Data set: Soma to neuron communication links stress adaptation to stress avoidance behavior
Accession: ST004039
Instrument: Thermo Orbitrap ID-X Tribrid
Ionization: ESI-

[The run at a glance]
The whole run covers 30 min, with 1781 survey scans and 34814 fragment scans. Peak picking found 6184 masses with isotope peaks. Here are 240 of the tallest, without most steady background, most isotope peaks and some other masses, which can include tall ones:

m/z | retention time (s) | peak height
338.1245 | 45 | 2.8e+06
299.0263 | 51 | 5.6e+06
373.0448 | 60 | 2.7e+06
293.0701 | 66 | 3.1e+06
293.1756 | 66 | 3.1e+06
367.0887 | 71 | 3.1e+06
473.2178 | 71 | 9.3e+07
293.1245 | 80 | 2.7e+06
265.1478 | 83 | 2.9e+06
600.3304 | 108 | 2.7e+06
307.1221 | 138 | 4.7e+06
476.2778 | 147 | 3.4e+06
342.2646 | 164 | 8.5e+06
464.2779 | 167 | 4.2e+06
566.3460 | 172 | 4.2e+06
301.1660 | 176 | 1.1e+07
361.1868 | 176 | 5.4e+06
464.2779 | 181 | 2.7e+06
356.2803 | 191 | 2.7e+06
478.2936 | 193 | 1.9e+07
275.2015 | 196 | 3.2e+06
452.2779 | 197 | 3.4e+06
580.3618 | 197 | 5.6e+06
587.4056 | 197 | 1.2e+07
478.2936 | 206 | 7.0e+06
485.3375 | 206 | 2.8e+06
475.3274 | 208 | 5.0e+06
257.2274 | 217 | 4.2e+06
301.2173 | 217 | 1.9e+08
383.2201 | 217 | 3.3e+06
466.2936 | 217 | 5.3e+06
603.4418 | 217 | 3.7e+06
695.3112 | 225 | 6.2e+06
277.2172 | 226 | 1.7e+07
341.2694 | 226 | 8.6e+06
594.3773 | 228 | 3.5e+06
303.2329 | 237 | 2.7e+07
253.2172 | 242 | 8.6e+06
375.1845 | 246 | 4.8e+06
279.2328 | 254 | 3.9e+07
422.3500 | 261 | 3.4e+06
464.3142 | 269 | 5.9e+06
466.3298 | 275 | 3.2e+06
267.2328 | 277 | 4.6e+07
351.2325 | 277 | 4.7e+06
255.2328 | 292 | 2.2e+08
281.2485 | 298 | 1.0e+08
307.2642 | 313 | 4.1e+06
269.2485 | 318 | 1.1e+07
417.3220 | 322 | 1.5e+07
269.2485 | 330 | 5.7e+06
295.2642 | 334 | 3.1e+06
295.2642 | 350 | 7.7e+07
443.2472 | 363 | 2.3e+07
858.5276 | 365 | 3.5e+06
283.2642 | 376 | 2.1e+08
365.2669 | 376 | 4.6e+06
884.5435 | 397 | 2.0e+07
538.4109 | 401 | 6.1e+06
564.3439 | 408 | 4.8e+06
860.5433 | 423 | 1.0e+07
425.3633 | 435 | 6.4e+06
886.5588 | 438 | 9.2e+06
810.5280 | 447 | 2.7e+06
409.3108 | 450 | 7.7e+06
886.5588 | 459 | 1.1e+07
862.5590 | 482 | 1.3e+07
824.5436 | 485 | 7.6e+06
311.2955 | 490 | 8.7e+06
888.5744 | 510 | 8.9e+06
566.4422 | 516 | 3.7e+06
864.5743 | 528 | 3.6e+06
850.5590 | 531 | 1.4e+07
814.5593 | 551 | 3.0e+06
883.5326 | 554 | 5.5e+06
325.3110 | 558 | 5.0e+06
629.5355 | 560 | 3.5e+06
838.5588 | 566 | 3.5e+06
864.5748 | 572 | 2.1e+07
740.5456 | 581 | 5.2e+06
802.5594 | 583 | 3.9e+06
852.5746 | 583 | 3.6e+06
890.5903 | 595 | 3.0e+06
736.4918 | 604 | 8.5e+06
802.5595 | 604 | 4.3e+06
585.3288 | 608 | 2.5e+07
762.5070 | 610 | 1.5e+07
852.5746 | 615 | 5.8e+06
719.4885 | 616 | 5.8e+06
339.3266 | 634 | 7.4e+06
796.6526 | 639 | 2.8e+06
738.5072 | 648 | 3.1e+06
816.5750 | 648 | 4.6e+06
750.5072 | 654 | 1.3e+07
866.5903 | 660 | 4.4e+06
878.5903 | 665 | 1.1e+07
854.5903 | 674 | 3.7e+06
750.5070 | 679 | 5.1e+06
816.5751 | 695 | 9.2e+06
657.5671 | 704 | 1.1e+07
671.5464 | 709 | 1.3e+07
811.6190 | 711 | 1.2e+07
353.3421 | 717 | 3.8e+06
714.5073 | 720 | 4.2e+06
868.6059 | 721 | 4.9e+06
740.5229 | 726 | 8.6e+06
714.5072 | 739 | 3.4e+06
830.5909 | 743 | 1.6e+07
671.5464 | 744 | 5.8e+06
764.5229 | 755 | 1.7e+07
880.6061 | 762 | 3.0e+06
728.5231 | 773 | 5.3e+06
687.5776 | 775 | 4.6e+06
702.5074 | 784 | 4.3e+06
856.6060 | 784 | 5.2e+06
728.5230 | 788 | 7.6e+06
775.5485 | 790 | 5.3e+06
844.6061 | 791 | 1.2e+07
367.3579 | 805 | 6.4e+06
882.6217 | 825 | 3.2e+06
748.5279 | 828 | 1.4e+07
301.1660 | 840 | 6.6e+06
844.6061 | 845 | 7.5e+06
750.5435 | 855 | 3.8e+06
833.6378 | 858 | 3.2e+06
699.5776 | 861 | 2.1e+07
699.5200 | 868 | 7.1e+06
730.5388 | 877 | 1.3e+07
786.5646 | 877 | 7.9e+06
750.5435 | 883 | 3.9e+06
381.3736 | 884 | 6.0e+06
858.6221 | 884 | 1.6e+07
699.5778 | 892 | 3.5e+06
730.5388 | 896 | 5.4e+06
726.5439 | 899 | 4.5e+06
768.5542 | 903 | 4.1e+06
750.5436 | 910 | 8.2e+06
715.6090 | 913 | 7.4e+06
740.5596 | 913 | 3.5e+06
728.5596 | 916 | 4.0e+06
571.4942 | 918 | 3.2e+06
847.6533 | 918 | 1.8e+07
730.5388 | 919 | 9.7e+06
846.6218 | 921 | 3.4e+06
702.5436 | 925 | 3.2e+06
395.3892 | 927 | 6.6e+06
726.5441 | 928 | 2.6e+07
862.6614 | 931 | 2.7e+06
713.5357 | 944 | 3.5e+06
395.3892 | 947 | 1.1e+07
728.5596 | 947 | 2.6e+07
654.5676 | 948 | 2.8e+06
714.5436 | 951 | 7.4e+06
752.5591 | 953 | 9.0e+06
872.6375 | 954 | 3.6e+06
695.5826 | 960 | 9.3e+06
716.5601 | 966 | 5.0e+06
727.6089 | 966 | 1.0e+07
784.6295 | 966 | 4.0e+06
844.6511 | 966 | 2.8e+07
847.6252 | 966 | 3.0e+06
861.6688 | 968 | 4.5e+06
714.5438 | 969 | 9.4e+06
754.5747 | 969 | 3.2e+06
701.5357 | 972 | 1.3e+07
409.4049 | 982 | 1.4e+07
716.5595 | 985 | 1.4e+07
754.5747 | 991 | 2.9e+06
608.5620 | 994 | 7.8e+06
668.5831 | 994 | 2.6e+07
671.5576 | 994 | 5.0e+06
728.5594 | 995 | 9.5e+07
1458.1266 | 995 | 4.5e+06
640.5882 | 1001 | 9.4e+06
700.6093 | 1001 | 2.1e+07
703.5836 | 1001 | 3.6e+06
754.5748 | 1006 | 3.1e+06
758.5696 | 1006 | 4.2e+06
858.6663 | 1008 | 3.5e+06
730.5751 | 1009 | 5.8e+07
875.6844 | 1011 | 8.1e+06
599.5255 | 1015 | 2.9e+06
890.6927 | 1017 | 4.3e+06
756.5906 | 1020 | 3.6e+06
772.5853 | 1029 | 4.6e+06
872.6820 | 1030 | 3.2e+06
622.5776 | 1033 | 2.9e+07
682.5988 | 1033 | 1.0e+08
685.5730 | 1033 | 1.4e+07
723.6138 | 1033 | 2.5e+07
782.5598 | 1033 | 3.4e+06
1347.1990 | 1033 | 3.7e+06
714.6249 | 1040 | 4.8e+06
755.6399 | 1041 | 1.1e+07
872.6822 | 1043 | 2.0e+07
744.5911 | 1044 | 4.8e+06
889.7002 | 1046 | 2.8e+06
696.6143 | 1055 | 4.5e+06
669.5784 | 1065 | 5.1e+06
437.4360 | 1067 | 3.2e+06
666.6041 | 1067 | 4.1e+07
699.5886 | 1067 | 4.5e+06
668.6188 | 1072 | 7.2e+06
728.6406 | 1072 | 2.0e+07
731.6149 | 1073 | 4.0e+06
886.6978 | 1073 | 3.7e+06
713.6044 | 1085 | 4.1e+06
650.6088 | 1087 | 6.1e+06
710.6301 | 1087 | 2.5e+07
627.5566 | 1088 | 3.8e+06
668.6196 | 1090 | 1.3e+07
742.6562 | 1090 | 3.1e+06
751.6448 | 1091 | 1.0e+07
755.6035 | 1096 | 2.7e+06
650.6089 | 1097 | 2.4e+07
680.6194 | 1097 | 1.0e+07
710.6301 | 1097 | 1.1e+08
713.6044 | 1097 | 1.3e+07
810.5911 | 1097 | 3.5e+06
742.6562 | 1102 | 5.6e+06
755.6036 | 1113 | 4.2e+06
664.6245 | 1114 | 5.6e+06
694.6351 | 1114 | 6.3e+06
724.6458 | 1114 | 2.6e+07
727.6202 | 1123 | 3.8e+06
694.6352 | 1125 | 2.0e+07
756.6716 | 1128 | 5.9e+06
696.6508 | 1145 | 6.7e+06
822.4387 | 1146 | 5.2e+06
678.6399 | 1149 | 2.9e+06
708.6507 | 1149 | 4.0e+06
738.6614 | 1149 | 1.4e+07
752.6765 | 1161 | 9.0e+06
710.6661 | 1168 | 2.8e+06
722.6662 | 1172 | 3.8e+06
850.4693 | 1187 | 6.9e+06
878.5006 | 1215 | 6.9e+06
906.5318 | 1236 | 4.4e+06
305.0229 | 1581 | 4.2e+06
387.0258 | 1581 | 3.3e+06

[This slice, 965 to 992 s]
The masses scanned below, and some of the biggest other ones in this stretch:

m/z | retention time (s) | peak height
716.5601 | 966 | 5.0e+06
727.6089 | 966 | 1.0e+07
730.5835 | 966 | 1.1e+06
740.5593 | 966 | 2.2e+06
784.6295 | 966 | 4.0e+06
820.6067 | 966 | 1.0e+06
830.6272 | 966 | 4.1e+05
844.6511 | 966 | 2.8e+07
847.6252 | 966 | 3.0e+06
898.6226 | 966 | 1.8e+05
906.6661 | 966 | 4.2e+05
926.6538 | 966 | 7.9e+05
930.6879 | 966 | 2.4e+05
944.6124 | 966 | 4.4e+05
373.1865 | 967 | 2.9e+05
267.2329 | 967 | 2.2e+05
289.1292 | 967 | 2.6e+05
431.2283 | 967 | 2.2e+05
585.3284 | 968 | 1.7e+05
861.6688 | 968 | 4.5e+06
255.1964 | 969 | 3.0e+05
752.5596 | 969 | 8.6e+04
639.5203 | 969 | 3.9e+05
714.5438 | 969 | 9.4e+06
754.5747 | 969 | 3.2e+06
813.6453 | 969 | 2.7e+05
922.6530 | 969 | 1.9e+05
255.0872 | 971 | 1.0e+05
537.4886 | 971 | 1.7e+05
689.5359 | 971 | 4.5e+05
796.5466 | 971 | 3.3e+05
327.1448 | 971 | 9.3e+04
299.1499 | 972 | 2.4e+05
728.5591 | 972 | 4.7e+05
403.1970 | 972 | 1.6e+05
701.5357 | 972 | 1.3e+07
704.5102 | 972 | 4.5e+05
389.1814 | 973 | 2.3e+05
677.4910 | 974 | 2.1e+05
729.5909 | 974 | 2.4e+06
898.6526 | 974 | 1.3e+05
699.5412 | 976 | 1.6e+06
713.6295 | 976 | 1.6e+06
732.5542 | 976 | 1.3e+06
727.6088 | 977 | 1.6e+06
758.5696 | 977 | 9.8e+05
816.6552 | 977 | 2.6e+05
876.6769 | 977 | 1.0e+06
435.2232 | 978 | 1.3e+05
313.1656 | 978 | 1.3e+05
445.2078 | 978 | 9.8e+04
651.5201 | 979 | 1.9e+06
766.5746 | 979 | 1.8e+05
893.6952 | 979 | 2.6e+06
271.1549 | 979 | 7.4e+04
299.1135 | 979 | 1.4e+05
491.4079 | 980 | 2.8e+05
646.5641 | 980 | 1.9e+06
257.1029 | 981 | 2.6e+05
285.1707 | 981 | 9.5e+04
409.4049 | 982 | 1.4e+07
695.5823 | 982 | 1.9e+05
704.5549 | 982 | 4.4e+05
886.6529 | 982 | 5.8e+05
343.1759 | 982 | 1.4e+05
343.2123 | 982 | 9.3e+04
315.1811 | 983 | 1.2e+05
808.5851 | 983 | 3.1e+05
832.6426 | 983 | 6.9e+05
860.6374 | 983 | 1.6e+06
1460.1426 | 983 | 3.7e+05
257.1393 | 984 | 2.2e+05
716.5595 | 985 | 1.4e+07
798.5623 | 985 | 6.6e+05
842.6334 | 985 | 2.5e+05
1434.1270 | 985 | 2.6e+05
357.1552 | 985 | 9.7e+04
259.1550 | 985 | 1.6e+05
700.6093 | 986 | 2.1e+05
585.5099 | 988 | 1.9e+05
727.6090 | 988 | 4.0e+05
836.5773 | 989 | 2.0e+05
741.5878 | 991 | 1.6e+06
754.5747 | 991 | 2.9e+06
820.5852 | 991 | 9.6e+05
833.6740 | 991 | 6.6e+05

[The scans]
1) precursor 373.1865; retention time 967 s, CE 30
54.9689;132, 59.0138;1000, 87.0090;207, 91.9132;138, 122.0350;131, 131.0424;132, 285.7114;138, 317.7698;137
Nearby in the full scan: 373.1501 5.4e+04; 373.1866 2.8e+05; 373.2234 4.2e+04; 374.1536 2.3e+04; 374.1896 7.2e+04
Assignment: The ion is C18H29O8-. This scan alone may not settle the call.
Assigned peaks:
- 59.0138 = C2H3O2-
- 87.0090 = C3H3O3-

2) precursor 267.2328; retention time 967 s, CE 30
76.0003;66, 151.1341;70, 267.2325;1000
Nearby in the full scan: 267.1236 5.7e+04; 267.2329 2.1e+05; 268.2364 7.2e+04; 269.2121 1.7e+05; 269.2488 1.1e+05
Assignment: The ion is C17H31O2-. May be an in-source fragment.

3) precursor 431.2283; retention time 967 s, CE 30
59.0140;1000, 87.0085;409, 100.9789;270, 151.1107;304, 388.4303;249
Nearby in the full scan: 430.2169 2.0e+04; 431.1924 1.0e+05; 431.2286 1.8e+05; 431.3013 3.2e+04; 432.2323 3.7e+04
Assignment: The ion is C21H35O9-. This scan alone may not settle the call.
Assigned peaks:
- 59.0140 = C2H3O2-
- 87.0085 = C3H3O3-

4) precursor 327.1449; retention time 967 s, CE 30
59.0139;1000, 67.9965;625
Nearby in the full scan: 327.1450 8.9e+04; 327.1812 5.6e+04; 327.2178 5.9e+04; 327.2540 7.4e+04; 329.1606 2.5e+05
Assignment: Tentative composition C16H23O7-. This scan alone may not settle the call. The spectrum may be mixed.
Assigned peaks:
- 59.0139 = C2H3O2-

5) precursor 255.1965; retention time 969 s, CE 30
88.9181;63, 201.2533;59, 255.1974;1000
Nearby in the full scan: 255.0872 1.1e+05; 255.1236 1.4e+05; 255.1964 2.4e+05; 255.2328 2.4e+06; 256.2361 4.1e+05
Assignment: The ion is C15H27O3-. This scan alone may not settle the call. The spectrum may be mixed.

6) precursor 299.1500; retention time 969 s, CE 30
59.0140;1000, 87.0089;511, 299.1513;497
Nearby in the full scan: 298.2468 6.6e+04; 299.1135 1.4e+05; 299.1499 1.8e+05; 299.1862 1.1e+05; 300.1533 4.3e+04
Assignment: Tentative composition C15H23O6-. The spectrum may be mixed.
Assigned peaks:
- 59.0140 = C2H3O2-
- 87.0089 = C3H3O3-
- 299.1513 = C15H23O6- precursor

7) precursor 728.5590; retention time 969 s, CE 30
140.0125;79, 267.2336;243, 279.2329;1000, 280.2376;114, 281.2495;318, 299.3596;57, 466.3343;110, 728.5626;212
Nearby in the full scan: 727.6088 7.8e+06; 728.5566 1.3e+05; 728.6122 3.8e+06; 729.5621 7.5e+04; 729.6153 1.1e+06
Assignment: Ion C41H79NO7P-, likely [M-H]- of C41H80NO7P; structure open. Likely class: Glycerophospholipids.
Assigned peaks:
- 140.0125 = C2H7NO4P-
- 267.2336 = C17H31O2-
- 279.2329 = C18H31O2-
- 281.2495 = C18H33O2-
- 728.5626 = C41H79NO7P- precursor

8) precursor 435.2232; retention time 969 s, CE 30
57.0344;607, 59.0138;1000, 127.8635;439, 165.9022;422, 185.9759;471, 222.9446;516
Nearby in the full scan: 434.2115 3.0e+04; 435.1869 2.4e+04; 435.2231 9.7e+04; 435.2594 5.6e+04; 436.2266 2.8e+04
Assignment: The ion is C20H35O10-. This scan alone may not settle the call. Some main peaks are unassigned, so the spectrum may be mixed.

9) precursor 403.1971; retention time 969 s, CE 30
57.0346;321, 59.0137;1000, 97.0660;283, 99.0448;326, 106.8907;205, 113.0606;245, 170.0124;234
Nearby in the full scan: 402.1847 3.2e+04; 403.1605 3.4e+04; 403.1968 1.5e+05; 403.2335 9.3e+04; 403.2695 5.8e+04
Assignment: The ion is C19H31O9-.
Assigned peaks:
- 57.0346 = C3H5O-
- 59.0137 = C2H3O2-
- 97.0660 = C6H9O-
- 99.0448 = C5H7O2-
- 113.0606 = C6H9O2-

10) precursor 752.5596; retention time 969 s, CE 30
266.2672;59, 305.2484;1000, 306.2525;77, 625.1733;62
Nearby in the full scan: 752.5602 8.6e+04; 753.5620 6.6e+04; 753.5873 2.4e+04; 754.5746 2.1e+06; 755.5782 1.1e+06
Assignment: Ion C43H79NO7P-, likely [M-H]- of C43H80NO7P; structure open. Likely class: Glycerophospholipids.
Assigned peaks:
- 305.2484 = C20H33O2-

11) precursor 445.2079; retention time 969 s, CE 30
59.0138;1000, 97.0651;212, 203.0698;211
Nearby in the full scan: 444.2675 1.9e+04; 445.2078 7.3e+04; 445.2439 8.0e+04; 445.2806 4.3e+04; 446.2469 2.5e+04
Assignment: Tentative composition C21H33O10-. This scan alone may not settle the call. The spectrum may be mixed.
Assigned peaks:
- 59.0138 = C2H3O2-
- 97.0651 = C6H9O-

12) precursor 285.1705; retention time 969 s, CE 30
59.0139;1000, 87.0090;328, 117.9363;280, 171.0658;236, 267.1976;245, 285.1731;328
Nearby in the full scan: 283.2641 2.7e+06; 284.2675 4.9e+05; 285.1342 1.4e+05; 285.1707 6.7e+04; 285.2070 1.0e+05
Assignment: Tentative composition C15H25O5-. The spectrum may be mixed.
Assigned peaks:
- 59.0139 = C2H3O2-
- 87.0090 = C3H3O3-
- 171.0658 = C8H11O4-
- 285.1731 = C15H25O5- precursor

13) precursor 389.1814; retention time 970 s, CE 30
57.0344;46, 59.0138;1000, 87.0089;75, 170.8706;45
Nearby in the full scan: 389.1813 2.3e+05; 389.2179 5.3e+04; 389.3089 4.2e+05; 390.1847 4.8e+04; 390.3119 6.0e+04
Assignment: The ion is C18H29O9-.
Assigned peaks:
- 57.0344 = C3H5O-
- 59.0138 = C2H3O2-
- 87.0089 = C3H3O3-

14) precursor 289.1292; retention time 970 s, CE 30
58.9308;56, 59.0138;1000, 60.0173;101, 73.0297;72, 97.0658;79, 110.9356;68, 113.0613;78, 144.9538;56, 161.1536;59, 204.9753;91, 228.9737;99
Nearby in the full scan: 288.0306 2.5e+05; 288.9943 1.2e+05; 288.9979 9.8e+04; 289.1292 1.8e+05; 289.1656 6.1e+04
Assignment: Tentative composition C13H21O7-. This scan alone may not settle the call. The spectrum may be mixed.
Assigned peaks:
- 59.0138 = C2H3O2-
- 73.0297 = C3H5O2-
- 97.0658 = C6H9O-
- 113.0613 = C6H9O2-

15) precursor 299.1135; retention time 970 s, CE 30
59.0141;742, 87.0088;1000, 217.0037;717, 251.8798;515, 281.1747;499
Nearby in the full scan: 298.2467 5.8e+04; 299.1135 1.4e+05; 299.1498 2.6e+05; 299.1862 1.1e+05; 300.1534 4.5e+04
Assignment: Tentative composition C14H19O7-. The spectrum may be mixed.
Assigned peaks:
- 59.0141 = C2H3O2-
- 87.0088 = C3H3O3-

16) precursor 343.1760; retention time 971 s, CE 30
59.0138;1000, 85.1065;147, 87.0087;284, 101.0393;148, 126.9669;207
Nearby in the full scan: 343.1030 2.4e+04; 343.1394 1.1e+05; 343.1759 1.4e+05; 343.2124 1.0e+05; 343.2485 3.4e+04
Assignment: Tentative composition C17H27O7-. The spectrum may be mixed.
Assigned peaks:
- 59.0138 = C2H3O2-
- 87.0087 = C3H3O3-
- 101.0393 = C8H5-

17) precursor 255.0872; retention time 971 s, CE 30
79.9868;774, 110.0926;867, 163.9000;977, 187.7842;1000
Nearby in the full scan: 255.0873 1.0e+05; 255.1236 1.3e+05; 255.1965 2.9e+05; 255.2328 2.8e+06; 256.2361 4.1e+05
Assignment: Tentative composition C12H15O6-. This scan alone may not settle the call. The spectrum may be mixed.

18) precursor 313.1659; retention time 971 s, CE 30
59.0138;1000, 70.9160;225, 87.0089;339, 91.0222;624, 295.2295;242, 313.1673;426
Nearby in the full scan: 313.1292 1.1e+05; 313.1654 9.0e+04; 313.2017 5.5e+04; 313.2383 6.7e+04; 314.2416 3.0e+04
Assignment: The ion is C16H25O6-. This scan alone may not settle the call. The spectrum may be mixed.
Assigned peaks:
- 59.0138 = C2H3O2-
- 87.0089 = C3H3O3-
- 313.1673 = C16H25O6- precursor

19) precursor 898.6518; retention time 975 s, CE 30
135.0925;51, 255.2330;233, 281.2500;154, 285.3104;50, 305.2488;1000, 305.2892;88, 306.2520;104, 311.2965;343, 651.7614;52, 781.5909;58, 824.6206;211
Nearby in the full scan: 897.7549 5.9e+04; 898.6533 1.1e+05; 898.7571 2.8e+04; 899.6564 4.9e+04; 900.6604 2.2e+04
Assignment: Level 3: PC 20:0_20:3 | C48H90NO8P | [M+CH3COO]-. Chain lengths come from the fragments; sn-positions and double-bond positions are open.
Assigned peaks:
- 255.2330 = C16H31O2-
- 305.2488 = C20H33O2-
- 311.2965 = C20H39O2-
- 781.5909 = C49H82O5P-

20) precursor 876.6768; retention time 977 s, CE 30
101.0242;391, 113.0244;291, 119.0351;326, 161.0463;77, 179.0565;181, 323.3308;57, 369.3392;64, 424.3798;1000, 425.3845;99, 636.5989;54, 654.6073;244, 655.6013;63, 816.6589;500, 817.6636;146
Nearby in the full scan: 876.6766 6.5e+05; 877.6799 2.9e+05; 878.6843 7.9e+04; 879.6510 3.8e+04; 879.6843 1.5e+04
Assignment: Ion C48H94NO12-, likely [M+CH3COO]- of C46H91NO10; structure open.
Assigned peaks:
- 101.0242 = C4H5O3-
- 113.0244 = C5H5O3-
- 119.0351 = C4H7O4-
- 161.0463 = C6H9O5-
- 179.0565 = C6H11O6-
- 424.3798 = C26H50NO3-
- 816.6589 = C46H90NO10-

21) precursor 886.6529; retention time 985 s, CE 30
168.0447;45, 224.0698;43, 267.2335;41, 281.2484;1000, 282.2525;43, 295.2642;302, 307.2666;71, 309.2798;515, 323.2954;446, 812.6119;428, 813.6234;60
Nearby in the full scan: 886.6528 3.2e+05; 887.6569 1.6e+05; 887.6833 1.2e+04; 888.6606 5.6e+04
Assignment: Ion C49H93NO10P-, likely [M+CH3COO]- of C47H90NO8P; structure open. Likely class: Glycerophospholipids.
Assigned peaks:
- 168.0447 = C11H6NO-
- 224.0698 = C7H15NO5P-
- 267.2335 = C17H31O2-
- 281.2484 = C18H33O2-
- 295.2642 = C19H35O2-
- 309.2798 = C20H37O2-
- 323.2954 = C21H39O2-

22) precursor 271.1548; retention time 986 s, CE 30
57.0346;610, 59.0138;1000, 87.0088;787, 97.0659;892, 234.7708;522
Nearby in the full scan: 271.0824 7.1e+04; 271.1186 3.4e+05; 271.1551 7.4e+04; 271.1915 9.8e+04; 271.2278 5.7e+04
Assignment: The ion is C14H23O5-.
Assigned peaks:
- 57.0346 = C3H5O-
- 59.0138 = C2H3O2-
- 87.0088 = C3H3O3-
- 97.0659 = C6H9O-

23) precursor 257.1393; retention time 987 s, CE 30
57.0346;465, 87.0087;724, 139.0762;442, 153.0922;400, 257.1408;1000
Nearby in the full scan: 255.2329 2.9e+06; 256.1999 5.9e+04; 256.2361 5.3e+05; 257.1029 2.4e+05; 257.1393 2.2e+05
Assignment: The ion is C13H21O5-.
Chance of each structure for C13H22O5 [M-H]-:
- CC(C)(C)OC(=O)C1CCC(O)CC1(C)C(=O)O (0.09)
- 3,7-dihydroxy-4,8-dimethyl-5-oxoundec-10-enoic acid, C=CCC(C)C(O)CC(=O)C(C)C(O)CC(=O)O (0.03)
- other (0.88)
Assigned peaks:
- 57.0346 = C3H5O-
- 87.0087 = C3H3O3-
- 139.0762 = C8H11O2-
- 153.0922 = C9H13O2-
- 257.1408 = C13H21O5- precursor

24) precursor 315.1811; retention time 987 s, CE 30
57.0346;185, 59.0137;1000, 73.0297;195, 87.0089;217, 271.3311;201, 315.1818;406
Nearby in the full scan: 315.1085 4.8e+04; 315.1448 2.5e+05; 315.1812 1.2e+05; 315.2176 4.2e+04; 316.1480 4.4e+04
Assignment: The ion is C16H27O6-.
Assigned peaks:
- 57.0346 = C3H5O-
- 59.0137 = C2H3O2-
- 73.0297 = C3H5O2-
- 87.0089 = C3H3O3-
- 315.1818 = C16H27O6- precursor

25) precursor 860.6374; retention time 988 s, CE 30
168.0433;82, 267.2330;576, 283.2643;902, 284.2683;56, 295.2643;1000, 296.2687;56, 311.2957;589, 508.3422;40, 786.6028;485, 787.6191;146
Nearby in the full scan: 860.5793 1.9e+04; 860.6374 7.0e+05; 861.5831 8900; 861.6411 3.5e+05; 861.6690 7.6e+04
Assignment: Level 3: PC 37:1 | C45H88NO8P | [M+CH3COO]-.
Assigned peaks:
- 168.0433 = C4H11NO4P-
- 267.2330 = C17H31O2-
- 283.2643 = C18H35O2-
- 295.2643 = C19H35O2-
- 311.2957 = C20H39O2-
- 508.3422 = C25H51NO7P-
- 786.6028 = C44H85NO8P-

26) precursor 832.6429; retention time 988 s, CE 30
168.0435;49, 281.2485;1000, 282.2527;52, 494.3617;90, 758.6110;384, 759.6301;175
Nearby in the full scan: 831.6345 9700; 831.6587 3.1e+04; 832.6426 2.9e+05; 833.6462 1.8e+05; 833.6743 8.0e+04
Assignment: Ion C46H91NO9P-, likely [M+CH3COO]- of C44H88NO7P; structure open. Likely class: Glycerophospholipids.
Assigned peaks:
- 168.0435 = C4H11NO4P-
- 281.2485 = C18H33O2-
- 494.3617 = C25H53NO6P-

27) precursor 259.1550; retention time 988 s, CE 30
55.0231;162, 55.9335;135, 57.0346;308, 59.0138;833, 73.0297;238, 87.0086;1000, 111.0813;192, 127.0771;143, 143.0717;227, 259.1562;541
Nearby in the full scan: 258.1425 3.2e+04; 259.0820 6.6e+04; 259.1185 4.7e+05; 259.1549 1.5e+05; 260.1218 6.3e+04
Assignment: The ion is C13H23O5-.
Assigned peaks:
- 57.0346 = C3H5O-
- 59.0138 = C2H3O2-
- 73.0297 = C3H5O2-
- 87.0086 = C3H3O3-
- 111.0813 = C7H11O-
- 127.0771 = C7H11O2-
- 143.0717 = C7H11O3-
- 259.1562 = C13H23O5- precursor

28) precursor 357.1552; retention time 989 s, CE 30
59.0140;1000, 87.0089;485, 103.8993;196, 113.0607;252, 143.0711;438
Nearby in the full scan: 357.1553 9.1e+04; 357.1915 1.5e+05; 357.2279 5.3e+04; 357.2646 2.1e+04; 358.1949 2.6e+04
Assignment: The ion is C17H25O8-.
Assigned peaks:
- 59.0140 = C2H3O2-
- 87.0089 = C3H3O3-
- 113.0607 = C6H9O2-
- 143.0711 = C7H11O3-

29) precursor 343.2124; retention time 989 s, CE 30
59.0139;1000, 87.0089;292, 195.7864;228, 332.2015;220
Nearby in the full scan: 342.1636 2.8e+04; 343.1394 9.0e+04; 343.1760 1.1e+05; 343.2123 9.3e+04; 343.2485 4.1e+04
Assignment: The ion is C18H31O6-.
Assigned peaks:
- 59.0139 = C2H3O2-
- 87.0089 = C3H3O3-

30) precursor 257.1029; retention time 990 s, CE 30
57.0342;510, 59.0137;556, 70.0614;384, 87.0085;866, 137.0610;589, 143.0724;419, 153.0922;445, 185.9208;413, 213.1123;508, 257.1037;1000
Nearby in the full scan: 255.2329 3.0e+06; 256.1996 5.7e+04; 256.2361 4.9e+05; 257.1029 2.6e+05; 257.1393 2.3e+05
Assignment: The ion is C12H17O6-.
Assigned peaks:
- 57.0342 = C3H5O-
- 59.0137 = C2H3O2-
- 87.0085 = C3H3O3-
- 137.0610 = C8H9O2-
- 153.0922 = C9H13O2-
- 213.1123 = C11H17O4-
- 257.1037 = C12H17O6- precursor

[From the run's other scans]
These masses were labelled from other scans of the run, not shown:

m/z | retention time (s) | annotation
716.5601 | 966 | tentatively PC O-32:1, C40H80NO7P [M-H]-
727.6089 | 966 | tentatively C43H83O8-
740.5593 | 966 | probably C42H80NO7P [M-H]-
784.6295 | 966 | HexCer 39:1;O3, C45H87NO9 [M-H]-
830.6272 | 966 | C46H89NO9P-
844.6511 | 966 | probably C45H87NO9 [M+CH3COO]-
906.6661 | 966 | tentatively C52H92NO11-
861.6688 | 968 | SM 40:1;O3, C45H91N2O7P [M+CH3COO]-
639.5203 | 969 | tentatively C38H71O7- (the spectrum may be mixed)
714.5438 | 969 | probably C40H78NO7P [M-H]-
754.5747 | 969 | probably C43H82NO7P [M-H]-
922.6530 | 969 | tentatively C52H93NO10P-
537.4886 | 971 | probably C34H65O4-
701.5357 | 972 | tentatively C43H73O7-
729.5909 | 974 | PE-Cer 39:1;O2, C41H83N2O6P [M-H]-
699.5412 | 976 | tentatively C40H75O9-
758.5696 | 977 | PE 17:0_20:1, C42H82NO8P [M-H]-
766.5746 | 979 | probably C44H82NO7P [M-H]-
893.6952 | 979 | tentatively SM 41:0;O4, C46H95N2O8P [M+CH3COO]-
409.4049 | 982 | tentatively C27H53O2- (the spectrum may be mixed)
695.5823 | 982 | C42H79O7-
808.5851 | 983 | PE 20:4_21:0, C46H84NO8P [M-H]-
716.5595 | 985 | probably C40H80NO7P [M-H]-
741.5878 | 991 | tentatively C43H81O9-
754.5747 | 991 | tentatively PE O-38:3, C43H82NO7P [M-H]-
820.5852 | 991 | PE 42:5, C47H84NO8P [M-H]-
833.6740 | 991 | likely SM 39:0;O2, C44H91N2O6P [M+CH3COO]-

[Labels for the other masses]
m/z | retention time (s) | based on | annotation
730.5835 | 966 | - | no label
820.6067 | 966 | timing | probably [M+Cl]- of the molecule that gives 784.6295 (HexCer 39:1;O3)
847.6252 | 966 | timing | probably [M+NO3]- of the molecule that gives 784.6295 (HexCer 39:1;O3)
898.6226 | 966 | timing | probably [M+CF3COO]- of the molecule that gives 784.6295 (HexCer 39:1;O3)
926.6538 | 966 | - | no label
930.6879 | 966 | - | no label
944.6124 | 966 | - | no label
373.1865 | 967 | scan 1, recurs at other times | probably C18H29O8- (perhaps background, or a peak's tail)
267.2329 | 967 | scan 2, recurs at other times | probably C17H31O2- (perhaps background, or a peak's tail)
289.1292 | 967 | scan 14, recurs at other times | tentatively C13H21O7- (the spectrum may be mixed) (perhaps background, or a peak's tail)
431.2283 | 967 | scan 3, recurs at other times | probably C21H35O9- (perhaps background, or a peak's tail)
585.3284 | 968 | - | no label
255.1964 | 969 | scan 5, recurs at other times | probably C15H27O3- (the spectrum may be mixed) (perhaps background, or a peak's tail)
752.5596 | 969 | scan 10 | probably C43H80NO7P [M-H]-
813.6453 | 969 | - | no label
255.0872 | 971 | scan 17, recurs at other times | tentatively C12H15O6- (the spectrum may be mixed) (perhaps background, or a peak's tail)
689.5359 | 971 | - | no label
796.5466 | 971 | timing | probably [M-H+CH3COONa]- of the molecule that gives 714.5438 (C40H78NO7P)
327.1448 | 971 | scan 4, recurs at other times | tentatively C16H23O7- (the spectrum may be mixed) (perhaps background, or a peak's tail)
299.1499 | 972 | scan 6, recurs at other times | tentatively C15H23O6- (the spectrum may be mixed) (perhaps background, or a peak's tail)
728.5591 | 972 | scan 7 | probably C41H80NO7P [M-H]-
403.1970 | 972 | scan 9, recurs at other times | C19H31O9- (perhaps background, or a peak's tail)
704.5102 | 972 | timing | probably [M+NO3]- of the molecule that gives 701.5357 (tentatively C41H70O5)
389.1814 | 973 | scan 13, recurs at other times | C18H29O9- (perhaps background, or a peak's tail)
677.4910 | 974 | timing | probably [M+Cl]- of the molecule that gives 701.5357 (tentatively C41H70O5)
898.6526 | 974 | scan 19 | PC 20:0_20:3, C48H90NO8P [M+CH3COO]-
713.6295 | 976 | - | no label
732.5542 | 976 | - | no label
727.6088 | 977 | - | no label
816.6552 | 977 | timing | probably [M-H]- of the molecule that gives 876.6769 (C46H91NO10)
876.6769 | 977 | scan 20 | probably C46H91NO10 [M+CH3COO]-
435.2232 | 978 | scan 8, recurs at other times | probably C20H35O10- (the spectrum may be mixed) (perhaps background, or a peak's tail)
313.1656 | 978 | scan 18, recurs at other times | probably C16H25O6- (the spectrum may be mixed) (perhaps background, or a peak's tail)
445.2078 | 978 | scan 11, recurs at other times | tentatively C21H33O10- (the spectrum may be mixed) (perhaps background, or a peak's tail)
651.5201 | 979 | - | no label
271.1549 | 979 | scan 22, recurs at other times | C14H23O5- (perhaps background, or a peak's tail)
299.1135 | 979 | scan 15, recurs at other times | tentatively C14H19O7- (the spectrum may be mixed) (perhaps background, or a peak's tail)
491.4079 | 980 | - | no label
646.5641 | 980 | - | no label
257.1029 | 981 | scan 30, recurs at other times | C12H17O6- (perhaps background, or a peak's tail)
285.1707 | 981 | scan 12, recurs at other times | tentatively C15H25O5- (the spectrum may be mixed) (perhaps background, or a peak's tail)
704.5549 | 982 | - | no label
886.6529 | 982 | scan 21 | probably C47H90NO8P [M+CH3COO]-
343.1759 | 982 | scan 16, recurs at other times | tentatively C17H27O7- (the spectrum may be mixed) (perhaps background, or a peak's tail)
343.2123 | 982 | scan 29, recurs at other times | C18H31O6- (perhaps background, or a peak's tail)
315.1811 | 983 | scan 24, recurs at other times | C16H27O6- (perhaps background, or a peak's tail)
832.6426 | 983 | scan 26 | probably C44H88NO7P [M+CH3COO]-
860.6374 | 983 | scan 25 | PC 37:1, C45H88NO8P [M+CH3COO]-
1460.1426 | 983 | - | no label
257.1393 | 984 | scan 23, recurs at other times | C13H21O5- (perhaps background, or a peak's tail)
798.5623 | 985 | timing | probably [M-H+CH3COONa]- of the molecule that gives 716.5595 (C40H80NO7P)
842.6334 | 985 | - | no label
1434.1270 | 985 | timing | probably [2M-H]- of the molecule that gives 716.5595 (C40H80NO7P)
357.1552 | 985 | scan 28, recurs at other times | C17H25O8- (perhaps background, or a peak's tail)
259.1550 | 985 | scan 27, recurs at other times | C13H23O5- (perhaps background, or a peak's tail)
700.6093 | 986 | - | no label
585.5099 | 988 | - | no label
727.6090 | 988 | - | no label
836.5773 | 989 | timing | probably [M-H+CH3COONa]- of the molecule that gives 754.5747 (tentatively PE O-38:3)

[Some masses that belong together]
- At 966 s, 4 masses probably come from one molecule, HexCer 39:1;O3 (C45H87NO9): 784.6295 [M-H]-, 820.6067 [M+Cl]-, 847.6252 [M+NO3]- and 898.6226 [M+CF3COO]-.
- At 969 s, 2 masses probably come from one molecule, C40H78NO7P: 714.5438 [M-H]- and 796.5466 [M-H+CH3COONa]-.
- At 972 s, 3 masses probably come from one molecule, C41H70O5: 701.5357 [M+CH3COO]-, 677.4910 [M+Cl]- and 704.5102 [M+NO3]-.
- At 977 s, 2 masses probably come from one molecule, C46H91NO10: 876.6769 [M+CH3COO]- and 816.6552 [M-H]-.
- At 985 s, 3 masses probably come from one molecule, C40H80NO7P: 716.5595 [M-H]-, 798.5623 [M-H+CH3COONa]- and 1434.1270 [2M-H]-.
- At 991 s, 2 masses probably come from one molecule, tentatively PE O-38:3 (C43H82NO7P): 754.5747 [M-H]- and 836.5773 [M-H+CH3COONa]-.